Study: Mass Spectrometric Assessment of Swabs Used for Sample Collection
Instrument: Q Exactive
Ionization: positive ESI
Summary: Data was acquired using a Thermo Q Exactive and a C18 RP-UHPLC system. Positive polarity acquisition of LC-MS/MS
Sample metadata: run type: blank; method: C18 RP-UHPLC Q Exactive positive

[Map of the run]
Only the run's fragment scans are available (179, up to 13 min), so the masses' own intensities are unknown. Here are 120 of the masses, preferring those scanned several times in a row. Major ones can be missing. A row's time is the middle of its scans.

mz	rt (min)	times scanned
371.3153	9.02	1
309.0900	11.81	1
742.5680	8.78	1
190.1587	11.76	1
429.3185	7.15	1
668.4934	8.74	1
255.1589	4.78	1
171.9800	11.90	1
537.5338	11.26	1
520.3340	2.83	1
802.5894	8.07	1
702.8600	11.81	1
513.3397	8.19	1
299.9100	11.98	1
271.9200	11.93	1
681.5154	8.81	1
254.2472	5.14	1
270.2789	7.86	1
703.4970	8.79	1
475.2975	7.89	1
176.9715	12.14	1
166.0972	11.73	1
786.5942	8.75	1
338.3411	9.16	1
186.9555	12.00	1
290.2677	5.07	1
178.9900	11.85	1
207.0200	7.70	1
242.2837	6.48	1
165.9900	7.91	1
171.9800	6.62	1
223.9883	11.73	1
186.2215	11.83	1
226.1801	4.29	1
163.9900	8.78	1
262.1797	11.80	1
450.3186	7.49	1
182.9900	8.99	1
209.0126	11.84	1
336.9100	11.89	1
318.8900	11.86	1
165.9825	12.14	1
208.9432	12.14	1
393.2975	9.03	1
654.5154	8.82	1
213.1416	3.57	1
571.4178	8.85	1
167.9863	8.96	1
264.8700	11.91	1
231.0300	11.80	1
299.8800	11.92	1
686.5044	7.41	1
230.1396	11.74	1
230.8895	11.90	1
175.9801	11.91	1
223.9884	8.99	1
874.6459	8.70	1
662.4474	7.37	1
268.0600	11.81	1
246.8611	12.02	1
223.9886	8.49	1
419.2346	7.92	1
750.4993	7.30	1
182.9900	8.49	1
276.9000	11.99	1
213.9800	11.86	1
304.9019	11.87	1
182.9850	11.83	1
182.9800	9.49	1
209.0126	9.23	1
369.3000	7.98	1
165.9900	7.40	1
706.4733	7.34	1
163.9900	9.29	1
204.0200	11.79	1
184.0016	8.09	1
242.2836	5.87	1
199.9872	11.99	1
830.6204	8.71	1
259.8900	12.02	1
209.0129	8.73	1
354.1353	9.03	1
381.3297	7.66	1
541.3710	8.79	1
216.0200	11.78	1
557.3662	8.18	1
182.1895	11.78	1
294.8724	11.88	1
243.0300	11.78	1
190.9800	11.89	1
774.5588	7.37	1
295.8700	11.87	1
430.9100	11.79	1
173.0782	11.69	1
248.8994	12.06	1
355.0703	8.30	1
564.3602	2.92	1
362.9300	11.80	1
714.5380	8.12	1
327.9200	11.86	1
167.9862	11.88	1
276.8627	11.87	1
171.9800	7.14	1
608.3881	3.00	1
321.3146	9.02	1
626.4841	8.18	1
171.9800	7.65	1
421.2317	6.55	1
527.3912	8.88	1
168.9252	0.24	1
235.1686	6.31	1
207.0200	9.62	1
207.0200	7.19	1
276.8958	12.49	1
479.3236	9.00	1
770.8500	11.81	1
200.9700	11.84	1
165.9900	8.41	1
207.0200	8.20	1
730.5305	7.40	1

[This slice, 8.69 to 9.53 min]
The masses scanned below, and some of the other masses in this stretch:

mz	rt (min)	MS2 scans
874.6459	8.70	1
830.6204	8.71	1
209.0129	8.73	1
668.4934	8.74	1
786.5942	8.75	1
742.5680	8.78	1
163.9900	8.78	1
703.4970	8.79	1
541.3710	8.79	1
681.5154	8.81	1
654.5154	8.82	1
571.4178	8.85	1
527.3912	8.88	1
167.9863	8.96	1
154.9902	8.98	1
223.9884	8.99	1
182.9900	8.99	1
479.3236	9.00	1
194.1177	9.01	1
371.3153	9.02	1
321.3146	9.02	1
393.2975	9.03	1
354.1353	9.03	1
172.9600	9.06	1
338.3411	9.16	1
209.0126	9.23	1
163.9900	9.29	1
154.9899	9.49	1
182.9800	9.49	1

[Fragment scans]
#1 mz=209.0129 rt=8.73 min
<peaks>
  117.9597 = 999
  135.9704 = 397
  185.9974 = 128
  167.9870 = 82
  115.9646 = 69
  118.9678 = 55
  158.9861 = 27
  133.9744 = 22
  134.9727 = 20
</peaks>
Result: Reads as inorganic or metal-containing ion.

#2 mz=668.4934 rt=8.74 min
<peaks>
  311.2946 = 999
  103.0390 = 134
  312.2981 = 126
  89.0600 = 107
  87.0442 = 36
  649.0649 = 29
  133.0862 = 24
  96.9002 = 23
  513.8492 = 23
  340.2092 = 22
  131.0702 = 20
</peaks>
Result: Likely CCCCCCCCCCCCCCCCCC(=O)OCCOCCOCCOCCOCCOCCOCCOCC(=O)O or a close isomer (C34H66O11, [M+NH4]+). Likely class: Carboxylic acids and derivatives.
Peaks: 89.0600 = C4H9O2+ | 103.0390 = C4H7O3+ | 311.2946 = C20H39O2+

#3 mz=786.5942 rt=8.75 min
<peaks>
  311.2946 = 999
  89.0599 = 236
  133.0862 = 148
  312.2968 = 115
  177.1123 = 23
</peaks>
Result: Tentatively CCCCCCCCCCCCCCCCCC(=O)OCCOCCOCCOCCOCCOCCOCCOCCOCCOCCOCCO or a related isomer (C40H80O13, [M+NH4]+).
Peaks: 89.0599 = C4H9O2+ | 133.0862 = C6H13O3+ | 311.2946 = C20H39O2+

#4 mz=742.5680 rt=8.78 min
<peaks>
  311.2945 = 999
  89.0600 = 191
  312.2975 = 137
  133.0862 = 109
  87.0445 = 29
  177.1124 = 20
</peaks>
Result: Tentatively CCCCCCCCCCCCCCCCCC(=O)OCCOCCOCCOCCOCCOCCOCCOCCOCCOCCO or a related isomer (C38H76O12, [M+NH4]+).
Peaks: 89.0600 = C4H9O2+ | 133.0862 = C6H13O3+ | 311.2945 = C20H39O2+

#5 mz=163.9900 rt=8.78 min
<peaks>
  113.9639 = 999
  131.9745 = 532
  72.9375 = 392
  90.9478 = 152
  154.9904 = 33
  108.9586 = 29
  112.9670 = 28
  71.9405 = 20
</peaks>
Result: Reads as inorganic or metal-containing ion.

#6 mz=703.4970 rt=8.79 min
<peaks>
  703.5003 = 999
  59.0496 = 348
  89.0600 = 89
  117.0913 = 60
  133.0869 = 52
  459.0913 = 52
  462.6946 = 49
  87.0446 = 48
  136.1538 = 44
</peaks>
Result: Tentatively CCCCCCCCCCCCCCCCCC(=O)OCCOCCOCCOCCOCCOCCOCCOCCOCCO or a related isomer (C36H72O11, [M+Na]+). Another ion of the same compound would help confirm this.
Peaks: 59.0496 = C3H7O+ | 87.0446 = C4H7O2+ | 89.0600 = C4H9O2+ | 117.0913 = C6H13O2+ | 133.0869 = C6H13O3+ | 703.5003 = C36H72NaO11+ (precursor)

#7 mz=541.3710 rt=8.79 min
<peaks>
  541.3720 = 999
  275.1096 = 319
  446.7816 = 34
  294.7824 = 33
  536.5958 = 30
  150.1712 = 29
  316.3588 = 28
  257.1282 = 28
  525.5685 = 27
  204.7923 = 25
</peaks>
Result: Likely CCCCCCCCCCCCCCCCCC(=O)OCCOCCOCCOCCOCC(=O)O or a close isomer (C28H54O8, [M+Na]+). A better scan would help confirm this.
Peaks: 275.1096 = C10H20NaO7+ | 541.3720 = C28H54NaO8+ (precursor)

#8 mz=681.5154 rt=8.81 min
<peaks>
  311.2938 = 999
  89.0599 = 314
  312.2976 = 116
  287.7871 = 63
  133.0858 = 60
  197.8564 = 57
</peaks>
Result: Comes out with scan 6, and together they fit one molecule, C36H72O11, as [M+Na]+ there and [M+H]+ here. Tentatively CCCCCCCCCCCCCCCCCC(=O)OCCOCCOCCOCCOCCOCCOCCOCCOCCO or a related isomer (C36H72O11, [M+H]+).
Peaks: 89.0599 = C4H9O2+ | 133.0858 = C6H13O3+ | 311.2938 = C20H39O2+

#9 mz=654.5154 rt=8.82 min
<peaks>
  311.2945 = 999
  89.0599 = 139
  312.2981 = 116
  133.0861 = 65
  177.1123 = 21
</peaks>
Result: Likely CCCCCCCCCCCCCCCCCC(=O)OCCOCCOCCOCCOCCOCCOCCOCCO or a close isomer (C34H68O10, [M+NH4]+).
Peaks: 311.2945 = C20H39O2+

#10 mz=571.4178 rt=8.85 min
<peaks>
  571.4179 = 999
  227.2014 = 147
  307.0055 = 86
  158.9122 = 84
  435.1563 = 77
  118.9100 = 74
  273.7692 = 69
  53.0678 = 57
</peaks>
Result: Best ion formula, uncertain: C30H60NaO8+.

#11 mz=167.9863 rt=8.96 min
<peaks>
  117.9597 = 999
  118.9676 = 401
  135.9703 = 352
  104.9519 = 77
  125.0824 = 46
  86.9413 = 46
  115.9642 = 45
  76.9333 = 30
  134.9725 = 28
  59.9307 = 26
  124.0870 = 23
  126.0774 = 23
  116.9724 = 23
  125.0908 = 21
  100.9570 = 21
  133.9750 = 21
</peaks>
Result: Reads as inorganic or metal-containing ion.

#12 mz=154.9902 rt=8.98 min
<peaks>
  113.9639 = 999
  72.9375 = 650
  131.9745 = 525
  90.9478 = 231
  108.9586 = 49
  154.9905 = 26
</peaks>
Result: Reads as inorganic or metal-containing ion.

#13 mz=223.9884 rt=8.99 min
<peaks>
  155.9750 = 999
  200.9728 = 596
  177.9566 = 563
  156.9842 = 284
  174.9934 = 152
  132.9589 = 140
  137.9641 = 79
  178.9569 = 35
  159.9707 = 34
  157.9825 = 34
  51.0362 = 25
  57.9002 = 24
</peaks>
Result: Reads as inorganic or metal-containing ion.

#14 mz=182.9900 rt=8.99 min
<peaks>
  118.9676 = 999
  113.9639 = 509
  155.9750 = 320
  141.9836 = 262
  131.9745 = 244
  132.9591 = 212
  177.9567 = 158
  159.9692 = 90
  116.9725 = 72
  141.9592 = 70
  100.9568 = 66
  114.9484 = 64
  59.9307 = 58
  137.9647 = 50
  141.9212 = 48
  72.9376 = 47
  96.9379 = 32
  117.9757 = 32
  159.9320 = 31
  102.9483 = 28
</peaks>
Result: Reads as inorganic or metal-containing ion.

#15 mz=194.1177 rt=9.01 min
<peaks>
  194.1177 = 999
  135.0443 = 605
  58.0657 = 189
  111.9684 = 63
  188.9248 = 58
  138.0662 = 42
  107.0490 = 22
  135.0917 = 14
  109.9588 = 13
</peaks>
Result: Best ion formula, uncertain: C11H16NO2+. The call may need more than this one scan.
Chance of each structure for C11H15NO2 [M+H]+: Butyl 4-aminobenzoate, CCCCOC(=O)c1ccc(N)cc1 0.26 | pentyl pyridine-4-carboxylate, CCCCCOC(=O)c1ccncc1 0.03 | other 0.71
Peaks: 58.0657 = C3H8N+ | 135.0443 = C8H7O2+ | 194.1177 = C11H16NO2+ (precursor)

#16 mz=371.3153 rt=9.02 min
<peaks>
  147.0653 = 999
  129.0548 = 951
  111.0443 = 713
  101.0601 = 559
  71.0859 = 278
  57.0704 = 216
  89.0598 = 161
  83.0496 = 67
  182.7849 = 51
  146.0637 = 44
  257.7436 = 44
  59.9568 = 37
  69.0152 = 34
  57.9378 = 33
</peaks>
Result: Di(2-ethylhexyl) adipate, C22H42O4, [M+H]+, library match (level 2). SMILES C(CCC)C(CC)COC(=O)CCCCC(=O)OCC(CC)CCCC.
Peaks: 57.0704 = C4H9+ | 71.0859 = C5H11+ | 83.0496 = C5H7O+ | 101.0601 = C5H9O2+ | 111.0443 = C6H7O2+ | 129.0548 = C6H9O3+ | 147.0653 = C6H11O4+

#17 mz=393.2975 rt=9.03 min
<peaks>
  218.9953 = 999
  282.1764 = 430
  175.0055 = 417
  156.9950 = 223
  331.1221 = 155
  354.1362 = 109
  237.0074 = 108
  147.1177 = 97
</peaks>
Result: Comes out with scan 16, and together they fit one molecule, C22H42O4, as [M+H]+ there and [M+Na]+ here. The ion is then C22H42NaO4+.

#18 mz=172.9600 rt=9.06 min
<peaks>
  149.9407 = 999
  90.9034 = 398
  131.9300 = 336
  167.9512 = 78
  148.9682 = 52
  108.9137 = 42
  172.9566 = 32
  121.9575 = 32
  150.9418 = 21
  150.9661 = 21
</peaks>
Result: Reads as inorganic or metal-containing ion.

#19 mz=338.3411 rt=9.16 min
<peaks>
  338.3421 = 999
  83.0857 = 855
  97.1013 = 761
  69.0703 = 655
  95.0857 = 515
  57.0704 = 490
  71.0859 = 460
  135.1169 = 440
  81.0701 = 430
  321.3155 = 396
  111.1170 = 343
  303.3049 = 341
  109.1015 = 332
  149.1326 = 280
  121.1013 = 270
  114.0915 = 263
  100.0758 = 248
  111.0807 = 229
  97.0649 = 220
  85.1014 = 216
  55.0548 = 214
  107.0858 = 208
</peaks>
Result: Likely formula C22H43NO ([M+H]+, ion C22H44NO+). Likely class: Fatty Acyls.
Peaks: 55.0548 = C4H7+ | 57.0704 = C4H9+ | 69.0703 = C5H9+ | 71.0859 = C5H11+ | 81.0701 = C6H9+ | 83.0857 = C6H11+ | 85.1014 = C6H13+ | 95.0857 = C7H11+ | 97.0649 = C6H9O+ | 97.1013 = C7H13+ | 100.0758 = C5H10NO+ | 107.0858 = C8H11+ | 109.1015 = C8H13+ | 111.0807 = C7H11O+ | 111.1170 = C8H15+ | 114.0915 = C6H12NO+ | 121.1013 = C9H13+ | 135.1169 = C10H15+ | 149.1326 = C11H17+ | 303.3049 = C22H39+ | 321.3155 = C22H41O+ | 338.3421 = C22H44NO+ (precursor)

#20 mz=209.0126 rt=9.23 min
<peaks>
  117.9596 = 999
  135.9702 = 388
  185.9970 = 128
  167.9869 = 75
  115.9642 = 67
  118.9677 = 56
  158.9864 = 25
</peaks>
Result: Reads as inorganic or metal-containing ion.

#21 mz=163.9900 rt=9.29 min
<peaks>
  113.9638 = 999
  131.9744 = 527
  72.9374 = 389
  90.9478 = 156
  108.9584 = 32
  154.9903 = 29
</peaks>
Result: Reads as inorganic or metal-containing ion.

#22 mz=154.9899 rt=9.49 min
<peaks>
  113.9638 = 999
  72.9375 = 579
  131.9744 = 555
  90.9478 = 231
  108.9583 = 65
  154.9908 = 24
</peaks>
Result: Reads as inorganic or metal-containing ion.

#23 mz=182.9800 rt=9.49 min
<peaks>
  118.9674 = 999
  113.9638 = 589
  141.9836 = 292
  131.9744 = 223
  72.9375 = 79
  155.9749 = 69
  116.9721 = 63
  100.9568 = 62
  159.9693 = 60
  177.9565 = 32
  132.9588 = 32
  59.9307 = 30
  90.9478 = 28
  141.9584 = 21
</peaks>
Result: Reads as inorganic or metal-containing ion.

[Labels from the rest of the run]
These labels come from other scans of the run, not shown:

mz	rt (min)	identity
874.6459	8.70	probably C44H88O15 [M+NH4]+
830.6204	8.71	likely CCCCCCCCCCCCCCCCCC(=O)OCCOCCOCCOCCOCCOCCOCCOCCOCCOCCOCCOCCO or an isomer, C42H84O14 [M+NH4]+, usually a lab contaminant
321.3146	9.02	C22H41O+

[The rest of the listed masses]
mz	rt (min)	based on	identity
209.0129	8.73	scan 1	probably an inorganic or metal-containing ion
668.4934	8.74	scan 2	likely CCCCCCCCCCCCCCCCCC(=O)OCCOCCOCCOCCOCCOCCOCCOCC(=O)O or an isomer, C34H66O11 [M+NH4]+, usually a lab contaminant
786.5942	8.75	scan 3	tentatively CCCCCCCCCCCCCCCCCC(=O)OCCOCCOCCOCCOCCOCCOCCOCCOCCOCCOCCO or an isomer, C40H80O13 [M+NH4]+, usually a lab contaminant
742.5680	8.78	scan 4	tentatively CCCCCCCCCCCCCCCCCC(=O)OCCOCCOCCOCCOCCOCCOCCOCCOCCOCCO or an isomer, C38H76O12 [M+NH4]+, usually a lab contaminant
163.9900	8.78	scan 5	probably an inorganic or metal-containing ion
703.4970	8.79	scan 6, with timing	probably [M+Na]+ of the molecule that gives 681.5154 (C36H72O11), usually a lab contaminant
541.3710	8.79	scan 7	likely CCCCCCCCCCCCCCCCCC(=O)OCCOCCOCCOCCOCC(=O)O or an isomer, C28H54O8 [M+Na]+, usually a lab contaminant
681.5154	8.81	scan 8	tentatively CCCCCCCCCCCCCCCCCC(=O)OCCOCCOCCOCCOCCOCCOCCOCCOCCO or an isomer, C36H72O11 [M+H]+, usually a lab contaminant
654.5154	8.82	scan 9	likely CCCCCCCCCCCCCCCCCC(=O)OCCOCCOCCOCCOCCOCCOCCOCCO or an isomer, C34H68O10 [M+NH4]+, usually a lab contaminant
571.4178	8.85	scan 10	tentatively C30H60NaO8+
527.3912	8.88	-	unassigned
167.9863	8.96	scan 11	probably an inorganic or metal-containing ion
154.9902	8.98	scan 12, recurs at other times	probably an inorganic or metal-containing ion (perhaps background, or a peak's tail)
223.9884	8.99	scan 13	probably an inorganic or metal-containing ion
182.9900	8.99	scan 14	probably an inorganic or metal-containing ion
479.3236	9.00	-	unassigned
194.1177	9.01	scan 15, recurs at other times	tentatively C11H16NO2+ (perhaps background, or a peak's tail)
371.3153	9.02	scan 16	putatively Di(2-ethylhexyl) adipate, C22H42O4 [M+H]+, usually a lab contaminant
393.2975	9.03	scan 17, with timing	probably [M+Na]+ of the molecule that gives 371.3153 (putatively Di(2-ethylhexyl) adipate), usually a lab contaminant
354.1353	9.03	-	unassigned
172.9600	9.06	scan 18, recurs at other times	probably an inorganic or metal-containing ion (perhaps background, or a peak's tail)
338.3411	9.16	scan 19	probably C22H43NO [M+H]+
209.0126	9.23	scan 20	probably an inorganic or metal-containing ion
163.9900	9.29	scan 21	probably an inorganic or metal-containing ion
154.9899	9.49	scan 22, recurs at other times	probably an inorganic or metal-containing ion (perhaps background, or a peak's tail)
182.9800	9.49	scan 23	probably an inorganic or metal-containing ion

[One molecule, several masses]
- At 8.81 min, 2 masses probably come from one molecule, tentatively CCCCCCCCCCCCCCCCCC(=O)OCCOCCOCCOCCOCCOCCOCCOCCOCCO or an isomer (C36H72O11), usually a lab contaminant: 681.5154 [M+H]+ and 703.4970 [M+Na]+.
- At 9.02 min, 2 masses probably come from one molecule, putatively Di(2-ethylhexyl) adipate (C22H42O4), usually a lab contaminant: 371.3153 [M+H]+ and 393.2975 [M+Na]+.